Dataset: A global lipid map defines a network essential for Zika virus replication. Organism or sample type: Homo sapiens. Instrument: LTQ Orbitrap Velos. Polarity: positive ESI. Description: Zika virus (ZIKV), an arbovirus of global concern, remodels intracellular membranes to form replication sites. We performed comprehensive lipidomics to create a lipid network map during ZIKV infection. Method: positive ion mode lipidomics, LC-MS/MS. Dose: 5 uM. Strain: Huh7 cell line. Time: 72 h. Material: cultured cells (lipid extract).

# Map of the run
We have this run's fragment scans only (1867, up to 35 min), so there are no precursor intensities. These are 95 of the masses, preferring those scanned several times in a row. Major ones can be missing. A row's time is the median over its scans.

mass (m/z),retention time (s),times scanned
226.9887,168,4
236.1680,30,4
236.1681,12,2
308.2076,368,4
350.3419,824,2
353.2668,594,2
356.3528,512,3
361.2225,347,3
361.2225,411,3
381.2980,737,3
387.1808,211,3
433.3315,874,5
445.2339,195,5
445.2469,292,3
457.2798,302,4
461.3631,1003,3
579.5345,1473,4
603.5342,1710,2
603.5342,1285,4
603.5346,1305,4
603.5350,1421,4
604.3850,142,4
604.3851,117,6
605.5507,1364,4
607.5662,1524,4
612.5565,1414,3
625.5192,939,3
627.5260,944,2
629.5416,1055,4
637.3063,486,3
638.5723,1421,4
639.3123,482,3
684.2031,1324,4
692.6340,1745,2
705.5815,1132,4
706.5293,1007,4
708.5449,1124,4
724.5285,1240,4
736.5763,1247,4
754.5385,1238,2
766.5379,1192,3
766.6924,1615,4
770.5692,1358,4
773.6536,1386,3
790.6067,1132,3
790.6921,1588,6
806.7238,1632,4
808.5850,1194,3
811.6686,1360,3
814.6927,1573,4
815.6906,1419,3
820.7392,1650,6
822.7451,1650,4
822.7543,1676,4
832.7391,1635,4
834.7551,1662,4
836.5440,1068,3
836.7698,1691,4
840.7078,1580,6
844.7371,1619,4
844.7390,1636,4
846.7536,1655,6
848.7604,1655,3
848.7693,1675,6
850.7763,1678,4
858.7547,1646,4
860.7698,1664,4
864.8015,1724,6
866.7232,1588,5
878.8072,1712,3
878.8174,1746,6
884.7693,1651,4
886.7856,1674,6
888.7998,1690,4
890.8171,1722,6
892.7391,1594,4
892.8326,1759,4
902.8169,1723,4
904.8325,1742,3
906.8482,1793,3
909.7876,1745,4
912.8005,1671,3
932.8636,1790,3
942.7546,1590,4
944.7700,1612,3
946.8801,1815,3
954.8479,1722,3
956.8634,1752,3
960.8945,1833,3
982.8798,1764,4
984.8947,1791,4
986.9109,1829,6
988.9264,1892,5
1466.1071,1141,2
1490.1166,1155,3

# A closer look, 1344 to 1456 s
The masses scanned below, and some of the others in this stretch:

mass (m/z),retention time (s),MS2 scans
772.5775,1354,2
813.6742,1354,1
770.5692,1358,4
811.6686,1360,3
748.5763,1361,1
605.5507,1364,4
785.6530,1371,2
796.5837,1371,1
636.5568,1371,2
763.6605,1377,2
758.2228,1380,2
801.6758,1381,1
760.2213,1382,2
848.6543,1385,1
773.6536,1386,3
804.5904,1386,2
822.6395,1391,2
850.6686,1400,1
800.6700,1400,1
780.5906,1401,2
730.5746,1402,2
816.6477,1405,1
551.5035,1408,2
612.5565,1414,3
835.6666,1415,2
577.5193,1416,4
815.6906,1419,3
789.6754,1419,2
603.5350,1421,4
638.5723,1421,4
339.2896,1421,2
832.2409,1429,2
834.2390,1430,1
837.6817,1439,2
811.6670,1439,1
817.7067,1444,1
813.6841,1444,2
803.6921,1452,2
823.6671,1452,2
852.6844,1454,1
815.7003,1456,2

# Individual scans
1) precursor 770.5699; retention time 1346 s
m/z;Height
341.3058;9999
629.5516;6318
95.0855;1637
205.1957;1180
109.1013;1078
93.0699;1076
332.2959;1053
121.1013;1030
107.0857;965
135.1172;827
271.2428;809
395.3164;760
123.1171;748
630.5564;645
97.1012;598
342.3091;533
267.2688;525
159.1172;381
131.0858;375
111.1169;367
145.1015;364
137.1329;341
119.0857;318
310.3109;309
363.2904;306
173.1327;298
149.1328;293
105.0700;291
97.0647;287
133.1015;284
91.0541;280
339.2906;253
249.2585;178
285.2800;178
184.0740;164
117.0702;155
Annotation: Fragments are those of a phosphatidylethanolamine. Mass fits PE 38:3, C43H80NO8P, as [M+H]+.
Annotated peaks: m/z 93.0699 C7H9+; m/z 95.0855 C7H11+; m/z 97.1012 C7H13+; m/z 107.0857 C8H11+; m/z 109.1013 C8H13+; m/z 121.1013 C9H13+; m/z 123.1171 C9H15+; m/z 135.1172 C10H15+; m/z 205.1957 C15H25+; m/z 267.2688 C18H35O+; m/z 271.2428 C20H31+; m/z 332.2959 C22H38NO+; m/z 341.3058 C21H41O3+; m/z 395.3164 C24H43O4+; m/z 629.5516 C41H73O4+

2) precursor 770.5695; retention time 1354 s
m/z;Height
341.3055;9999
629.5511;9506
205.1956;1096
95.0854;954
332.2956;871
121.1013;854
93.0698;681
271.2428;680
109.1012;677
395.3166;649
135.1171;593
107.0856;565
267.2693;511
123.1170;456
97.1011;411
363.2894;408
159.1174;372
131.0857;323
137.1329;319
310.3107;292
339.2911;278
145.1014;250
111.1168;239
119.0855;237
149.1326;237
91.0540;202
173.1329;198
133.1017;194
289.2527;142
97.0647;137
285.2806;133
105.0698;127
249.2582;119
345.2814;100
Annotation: Fragments are those of a phosphatidylethanolamine. Mass fits PE 38:3, C43H80NO8P, as [M+H]+.
Annotated peaks: m/z 93.0698 C7H9+; m/z 95.0854 C7H11+; m/z 97.1011 C7H13+; m/z 107.0856 C8H11+; m/z 109.1012 C8H13+; m/z 121.1013 C9H13+; m/z 123.1170 C9H15+; m/z 135.1171 C10H15+; m/z 205.1956 C15H25+; m/z 267.2693 C18H35O+; m/z 271.2428 C20H31+; m/z 332.2956 C22H38NO+; m/z 341.3055 C21H41O3+; m/z 363.2894 C23H39O3+; m/z 395.3166 C24H43O4+; m/z 629.5511 C41H73O4+

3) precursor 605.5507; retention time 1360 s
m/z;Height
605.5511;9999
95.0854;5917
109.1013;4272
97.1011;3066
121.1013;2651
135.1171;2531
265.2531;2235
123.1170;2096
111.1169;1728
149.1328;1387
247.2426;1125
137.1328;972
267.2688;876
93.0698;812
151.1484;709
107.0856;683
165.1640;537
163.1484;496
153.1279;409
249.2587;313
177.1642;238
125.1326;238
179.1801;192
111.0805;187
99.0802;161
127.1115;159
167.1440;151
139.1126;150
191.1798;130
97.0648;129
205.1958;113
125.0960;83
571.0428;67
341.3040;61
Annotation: Likely formula C39H74O5 ([M+H-H2O]+, ion C39H73O4+). (p = 0.95).
Annotated peaks: m/z 93.0698 C7H9+; m/z 95.0854 C7H11+; m/z 97.1011 C7H13+; m/z 107.0856 C8H11+; m/z 109.1013 C8H13+; m/z 111.1169 C8H15+; m/z 121.1013 C9H13+; m/z 123.1170 C9H15+; m/z 125.1326 C9H17+; m/z 135.1171 C10H15+; m/z 137.1328 C10H17+; m/z 149.1328 C11H17+; m/z 151.1484 C11H19+; m/z 153.1279 C10H17O+; m/z 163.1484 C12H19+; m/z 165.1640 C12H21+; m/z 177.1642 C13H21+; m/z 247.2426 C18H31+; m/z 249.2587 C18H33+; m/z 265.2531 C18H33O+; m/z 267.2688 C18H35O+; m/z 605.5511 C39H73O4+ precursor

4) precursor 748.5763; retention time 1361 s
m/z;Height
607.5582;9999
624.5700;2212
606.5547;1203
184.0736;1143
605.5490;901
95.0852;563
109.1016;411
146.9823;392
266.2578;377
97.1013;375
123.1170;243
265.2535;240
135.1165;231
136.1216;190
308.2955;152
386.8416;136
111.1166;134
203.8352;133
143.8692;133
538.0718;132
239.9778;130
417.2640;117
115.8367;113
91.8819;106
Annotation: Mass differences fit C2H8NO4P to 607.5582. Fragments with one fitting formula: 95.0852 C7H11+.

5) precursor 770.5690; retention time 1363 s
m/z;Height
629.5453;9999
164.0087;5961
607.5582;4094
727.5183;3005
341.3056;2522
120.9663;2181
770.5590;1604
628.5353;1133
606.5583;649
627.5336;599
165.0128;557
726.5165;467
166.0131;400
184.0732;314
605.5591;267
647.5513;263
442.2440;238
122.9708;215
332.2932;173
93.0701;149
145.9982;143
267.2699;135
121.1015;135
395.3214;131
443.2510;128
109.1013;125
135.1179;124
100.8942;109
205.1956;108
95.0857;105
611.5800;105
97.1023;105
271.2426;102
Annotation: Likely formula C43H80NO8P ([M+H]+, ion C43H81NO8P+). (p = 0.91).
Annotated peaks: m/z 341.3056 C21H41O3+; m/z 606.5583 C35H77NO4P+; m/z 627.5336 C41H71O4+; m/z 727.5183 C40H74NO8P+•

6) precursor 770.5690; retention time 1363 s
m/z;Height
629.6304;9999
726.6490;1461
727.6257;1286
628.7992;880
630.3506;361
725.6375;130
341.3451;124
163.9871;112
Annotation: The ion is C43H81NO8P+. A better scan would help confirm this. Much of the strong signal is not assigned to this ion.

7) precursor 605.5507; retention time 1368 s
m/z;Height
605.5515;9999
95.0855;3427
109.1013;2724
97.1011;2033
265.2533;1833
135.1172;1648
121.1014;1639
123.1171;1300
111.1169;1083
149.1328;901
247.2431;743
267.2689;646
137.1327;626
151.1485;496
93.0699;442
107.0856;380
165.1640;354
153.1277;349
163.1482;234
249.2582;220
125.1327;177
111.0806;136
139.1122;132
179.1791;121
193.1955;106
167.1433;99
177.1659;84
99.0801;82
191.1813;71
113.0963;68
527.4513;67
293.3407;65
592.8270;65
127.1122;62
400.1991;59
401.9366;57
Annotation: The ion is C39H73O4+. (p = 0.96). Class: Glycerolipids.
Annotated peaks: m/z 93.0699 C7H9+; m/z 95.0855 C7H11+; m/z 97.1011 C7H13+; m/z 107.0856 C8H11+; m/z 109.1013 C8H13+; m/z 111.1169 C8H15+; m/z 121.1014 C9H13+; m/z 123.1171 C9H15+; m/z 125.1327 C9H17+; m/z 135.1172 C10H15+; m/z 137.1327 C10H17+; m/z 149.1328 C11H17+; m/z 151.1485 C11H19+; m/z 153.1277 C10H17O+; m/z 163.1482 C12H19+; m/z 165.1640 C12H21+; m/z 247.2431 C18H31+; m/z 249.2582 C18H33+; m/z 265.2533 C18H33O+; m/z 267.2689 C18H35O+; m/z 605.5515 C39H73O4+ precursor

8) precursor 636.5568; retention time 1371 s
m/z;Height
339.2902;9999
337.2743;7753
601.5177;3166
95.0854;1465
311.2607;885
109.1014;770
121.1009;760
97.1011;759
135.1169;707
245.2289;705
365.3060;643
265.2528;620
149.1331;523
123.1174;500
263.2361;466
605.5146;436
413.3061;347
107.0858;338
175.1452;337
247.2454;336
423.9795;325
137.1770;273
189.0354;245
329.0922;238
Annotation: Lipid: DG 18:1_18:2 (C39H70O5, [M+NH4]+). Double-bond positions are not determined.
Annotated peaks: m/z 95.0854 C7H11+; m/z 97.1011 C7H13+; m/z 109.1014 C8H13+; m/z 121.1009 C9H13+; m/z 123.1174 C9H15+; m/z 135.1169 C10H15+; m/z 149.1331 C11H17+; m/z 265.2528 C18H33O+; m/z 337.2743 C21H37O3+; m/z 339.2902 C21H39O3+; m/z 365.3060 C23H41O3+; m/z 601.5177 C39H69O4+ (loss of H2O + NH3); m/z 605.5146 C38H69O5+ (loss of CH5N)

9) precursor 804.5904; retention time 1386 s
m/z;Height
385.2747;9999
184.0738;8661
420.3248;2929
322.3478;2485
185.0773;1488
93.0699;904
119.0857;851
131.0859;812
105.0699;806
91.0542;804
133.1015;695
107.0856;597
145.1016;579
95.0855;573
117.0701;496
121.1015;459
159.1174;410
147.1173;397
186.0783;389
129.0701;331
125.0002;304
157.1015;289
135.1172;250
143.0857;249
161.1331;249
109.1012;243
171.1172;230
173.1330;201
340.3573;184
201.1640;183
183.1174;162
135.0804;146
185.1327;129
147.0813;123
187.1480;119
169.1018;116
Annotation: The ion is C47H83NO7P+. (p = 1.00).
Annotated peaks: m/z 91.0542 C7H7+; m/z 93.0699 C7H9+; m/z 95.0855 C7H11+; m/z 105.0699 C8H9+; m/z 107.0856 C8H11+; m/z 117.0701 C9H9+; m/z 119.0857 C9H11+; m/z 121.1015 C9H13+; m/z 131.0859 C10H11+; m/z 133.1015 C10H13+; m/z 145.1016 C11H13+; m/z 159.1174 C12H15+; m/z 184.0738 C5H15NO4P+; m/z 322.3478 C22H44N+; m/z 385.2747 C25H37O3+; m/z 420.3248 C22H47NO4P+

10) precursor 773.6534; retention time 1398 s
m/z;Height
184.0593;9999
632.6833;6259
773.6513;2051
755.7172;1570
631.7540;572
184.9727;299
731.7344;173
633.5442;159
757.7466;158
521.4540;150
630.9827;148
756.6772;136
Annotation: The ion is C44H90N2O6P+. A better scan would help confirm this.

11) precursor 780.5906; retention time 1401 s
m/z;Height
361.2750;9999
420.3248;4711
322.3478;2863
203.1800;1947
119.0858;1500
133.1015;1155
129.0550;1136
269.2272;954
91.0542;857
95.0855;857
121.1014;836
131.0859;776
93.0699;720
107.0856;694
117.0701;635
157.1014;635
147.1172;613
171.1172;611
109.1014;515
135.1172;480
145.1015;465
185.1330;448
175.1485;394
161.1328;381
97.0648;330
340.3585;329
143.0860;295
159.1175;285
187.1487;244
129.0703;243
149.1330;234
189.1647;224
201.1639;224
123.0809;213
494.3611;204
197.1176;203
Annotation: The ion is C45H83NO7P+. (p = 1.00).
Annotated peaks: m/z 91.0542 C7H7+; m/z 93.0699 C7H9+; m/z 95.0855 C7H11+; m/z 107.0856 C8H11+; m/z 109.1014 C8H13+; m/z 117.0701 C9H9+; m/z 119.0858 C9H11+; m/z 121.1014 C9H13+; m/z 129.0550 C6H9O3+; m/z 131.0859 C10H11+; m/z 133.1015 C10H13+; m/z 135.1172 C10H15+; m/z 145.1015 C11H13+; m/z 147.1172 C11H15+; m/z 157.1014 C12H13+; m/z 171.1172 C13H15+; m/z 185.1330 C14H17+; m/z 203.1800 C15H23+; m/z 269.2272 C20H29+; m/z 322.3478 C22H44N+; m/z 361.2750 C23H37O3+; m/z 420.3248 C22H47NO4P+

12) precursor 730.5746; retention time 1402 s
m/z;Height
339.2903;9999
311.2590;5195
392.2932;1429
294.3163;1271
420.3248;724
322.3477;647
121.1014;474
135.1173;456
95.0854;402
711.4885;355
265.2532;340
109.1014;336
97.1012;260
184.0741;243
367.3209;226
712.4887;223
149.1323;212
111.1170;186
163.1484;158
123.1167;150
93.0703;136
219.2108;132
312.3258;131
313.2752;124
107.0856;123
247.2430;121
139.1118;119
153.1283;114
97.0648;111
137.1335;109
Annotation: The ion is C41H81NO7P+. (p = 1.00).
Annotated peaks: m/z 95.0854 C7H11+; m/z 121.1014 C9H13+; m/z 135.1173 C10H15+; m/z 294.3163 C20H40N+; m/z 311.2590 C19H35O3+; m/z 322.3477 C22H44N+; m/z 339.2903 C21H39O3+; m/z 392.2932 C20H43NO4P+; m/z 420.3248 C22H47NO4P+

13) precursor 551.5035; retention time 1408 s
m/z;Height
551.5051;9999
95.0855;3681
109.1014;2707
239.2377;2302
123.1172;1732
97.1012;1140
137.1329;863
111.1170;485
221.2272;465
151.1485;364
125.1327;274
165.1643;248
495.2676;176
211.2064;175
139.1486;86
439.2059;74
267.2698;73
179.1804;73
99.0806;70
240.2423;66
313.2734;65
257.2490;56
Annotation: The ion is C35H67O4+. (p = 1.00).
Annotated peaks: m/z 95.0855 C7H11+; m/z 97.1012 C7H13+; m/z 109.1014 C8H13+; m/z 111.1170 C8H15+; m/z 123.1172 C9H15+; m/z 125.1327 C9H17+; m/z 137.1329 C10H17+; m/z 151.1485 C11H19+; m/z 165.1643 C12H21+; m/z 211.2064 C14H27O+; m/z 221.2272 C16H29+; m/z 239.2377 C16H31O+; m/z 551.5051 C35H67O4+ precursor

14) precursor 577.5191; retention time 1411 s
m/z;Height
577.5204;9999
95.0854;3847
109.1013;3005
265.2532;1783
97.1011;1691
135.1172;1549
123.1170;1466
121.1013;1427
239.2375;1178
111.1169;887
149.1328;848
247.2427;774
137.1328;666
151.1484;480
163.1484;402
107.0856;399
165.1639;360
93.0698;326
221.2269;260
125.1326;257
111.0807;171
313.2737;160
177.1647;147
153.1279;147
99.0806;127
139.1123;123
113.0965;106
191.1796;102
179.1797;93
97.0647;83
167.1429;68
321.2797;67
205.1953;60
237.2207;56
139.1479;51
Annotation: The ion is C37H69O4+. (p = 1.00). Class: Glycerolipids.
Annotated peaks: m/z 93.0698 C7H9+; m/z 95.0854 C7H11+; m/z 97.1011 C7H13+; m/z 107.0856 C8H11+; m/z 109.1013 C8H13+; m/z 111.0807 C7H11O+; m/z 111.1169 C8H15+; m/z 121.1013 C9H13+; m/z 123.1170 C9H15+; m/z 125.1326 C9H17+; m/z 135.1172 C10H15+; m/z 137.1328 C10H17+; m/z 149.1328 C11H17+; m/z 151.1484 C11H19+; m/z 163.1484 C12H19+; m/z 165.1639 C12H21+; m/z 221.2269 C16H29+; m/z 239.2375 C16H31O+; m/z 247.2427 C18H31+; m/z 265.2532 C18H33O+; m/z 313.2737 C19H37O3+; m/z 577.5204 C37H69O4+ precursor

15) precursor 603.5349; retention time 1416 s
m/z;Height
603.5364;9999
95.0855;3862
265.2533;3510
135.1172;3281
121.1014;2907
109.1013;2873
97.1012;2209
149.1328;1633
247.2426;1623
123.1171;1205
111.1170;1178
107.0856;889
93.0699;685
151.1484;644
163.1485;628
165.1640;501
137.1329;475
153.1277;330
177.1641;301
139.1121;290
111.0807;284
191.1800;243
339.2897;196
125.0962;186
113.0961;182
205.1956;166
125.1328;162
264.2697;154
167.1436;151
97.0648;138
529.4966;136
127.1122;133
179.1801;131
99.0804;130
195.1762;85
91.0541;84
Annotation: The ion is C39H71O4+. (p = 1.00). Class: Glycerolipids.
Annotated peaks: m/z 93.0699 C7H9+; m/z 95.0855 C7H11+; m/z 97.1012 C7H13+; m/z 107.0856 C8H11+; m/z 109.1013 C8H13+; m/z 111.0807 C7H11O+; m/z 111.1170 C8H15+; m/z 113.0961 C7H13O+; m/z 121.1014 C9H13+; m/z 123.1171 C9H15+; m/z 125.0962 C8H13O+; m/z 125.1328 C9H17+; m/z 135.1172 C10H15+; m/z 137.1329 C10H17+; m/z 139.1121 C9H15O+; m/z 149.1328 C11H17+; m/z 151.1484 C11H19+; m/z 153.1277 C10H17O+; m/z 163.1485 C12H19+; m/z 165.1640 C12H21+; m/z 177.1641 C13H21+; m/z 191.1800 C14H23+; m/z 205.1956 C15H25+; m/z 247.2426 C18H31+; m/z 265.2533 C18H33O+; m/z 339.2897 C21H39O3+; m/z 603.5364 C39H71O4+ precursor

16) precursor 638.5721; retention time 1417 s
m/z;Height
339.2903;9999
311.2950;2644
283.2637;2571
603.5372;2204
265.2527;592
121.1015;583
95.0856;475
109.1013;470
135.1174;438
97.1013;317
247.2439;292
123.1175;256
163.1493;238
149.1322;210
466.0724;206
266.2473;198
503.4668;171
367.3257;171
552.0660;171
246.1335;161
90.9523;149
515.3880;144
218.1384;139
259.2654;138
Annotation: Lipid: DG 18:1_18:1 (C39H72O5, [M+NH4]+).
Annotated peaks: m/z 95.0856 C7H11+; m/z 109.1013 C8H13+; m/z 121.1015 C9H13+; m/z 135.1174 C10H15+; m/z 265.2527 C18H33O+; m/z 283.2637 C18H35O2+; m/z 311.2950 C20H39O2+; m/z 339.2903 C21H39O3+; m/z 603.5372 C39H71O4+ (loss of H2O + NH3)

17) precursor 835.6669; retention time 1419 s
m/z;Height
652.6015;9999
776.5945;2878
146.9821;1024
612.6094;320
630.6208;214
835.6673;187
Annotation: Lipid SM 42:2;O2 (C47H93N2O6P, [M+Na]+); chains and positions are not fixed. (p = 0.95).
Annotated peaks: m/z 146.9821 C2H5NaO4P+; m/z 776.5945 C44H84NNaO6P+ (loss of C3H9N); m/z 835.6673 C47H93N2NaO6P+ precursor

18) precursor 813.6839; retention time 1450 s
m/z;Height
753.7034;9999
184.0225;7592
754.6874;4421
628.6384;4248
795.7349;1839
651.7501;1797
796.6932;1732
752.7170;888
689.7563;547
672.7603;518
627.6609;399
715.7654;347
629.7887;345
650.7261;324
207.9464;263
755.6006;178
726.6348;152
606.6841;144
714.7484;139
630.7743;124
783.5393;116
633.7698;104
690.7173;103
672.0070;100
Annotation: Best ion formula, uncertain: C47H94N2O6P+. A better scan would help confirm this. (p = 0.70).
Annotated peaks: m/z 628.6384 C43H82NO+; m/z 754.6874 C46H93NO4P+ (loss of CHNO2)

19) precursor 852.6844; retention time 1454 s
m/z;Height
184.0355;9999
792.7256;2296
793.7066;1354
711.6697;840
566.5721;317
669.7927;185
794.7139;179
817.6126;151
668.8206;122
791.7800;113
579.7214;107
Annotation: Best ion formula, uncertain: C50H95NO7P+. A better scan would help confirm this.

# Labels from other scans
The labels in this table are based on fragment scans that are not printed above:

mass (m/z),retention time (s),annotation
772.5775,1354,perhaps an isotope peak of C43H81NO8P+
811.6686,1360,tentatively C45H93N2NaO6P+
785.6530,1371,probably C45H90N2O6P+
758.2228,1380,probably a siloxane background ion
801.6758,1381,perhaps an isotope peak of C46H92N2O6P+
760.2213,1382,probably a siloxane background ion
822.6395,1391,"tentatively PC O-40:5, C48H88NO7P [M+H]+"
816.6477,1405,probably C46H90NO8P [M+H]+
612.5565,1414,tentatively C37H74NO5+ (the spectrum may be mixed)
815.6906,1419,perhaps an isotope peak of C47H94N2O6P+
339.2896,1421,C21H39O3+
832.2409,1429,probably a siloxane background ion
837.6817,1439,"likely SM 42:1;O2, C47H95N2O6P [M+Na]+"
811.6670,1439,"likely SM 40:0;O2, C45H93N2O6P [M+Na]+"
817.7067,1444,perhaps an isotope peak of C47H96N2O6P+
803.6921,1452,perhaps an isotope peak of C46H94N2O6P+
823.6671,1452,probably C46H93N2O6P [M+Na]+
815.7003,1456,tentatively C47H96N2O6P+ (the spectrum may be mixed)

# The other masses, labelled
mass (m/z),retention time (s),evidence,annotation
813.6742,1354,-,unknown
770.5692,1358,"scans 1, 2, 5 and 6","PE 38:3, C43H80NO8P [M+H]+"
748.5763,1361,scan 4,unknown
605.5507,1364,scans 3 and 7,probably C39H74O5 [M+H-H2O]+
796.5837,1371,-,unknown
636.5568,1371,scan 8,"DG 18:1_18:2, C39H70O5 [M+NH4]+"
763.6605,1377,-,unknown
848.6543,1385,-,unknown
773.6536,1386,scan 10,probably C44H90N2O6P+
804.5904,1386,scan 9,C47H83NO7P+
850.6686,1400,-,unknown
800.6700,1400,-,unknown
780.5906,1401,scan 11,C45H83NO7P+
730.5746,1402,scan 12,C41H81NO7P+
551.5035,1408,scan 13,C35H67O4+
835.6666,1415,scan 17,"SM 42:2;O2, C47H93N2O6P [M+Na]+"
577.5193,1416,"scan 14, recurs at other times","C37H69O4+ (perhaps background, or a peak's tail)"
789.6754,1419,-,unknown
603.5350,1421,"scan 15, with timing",probably [M+H-H2O]+ of the molecule that gives 638.5723 (DG 18:1_18:1)
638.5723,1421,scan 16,"DG 18:1_18:1, C39H72O5 [M+NH4]+"
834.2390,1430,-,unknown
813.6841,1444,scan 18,tentatively C47H94N2O6P+
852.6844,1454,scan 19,tentatively C50H95NO7P+

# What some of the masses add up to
- At 1421 s, 2 masses probably come from one molecule, DG 18:1_18:1 (C39H72O5): 638.5723 [M+NH4]+ and 603.5350 [M+H-H2O]+.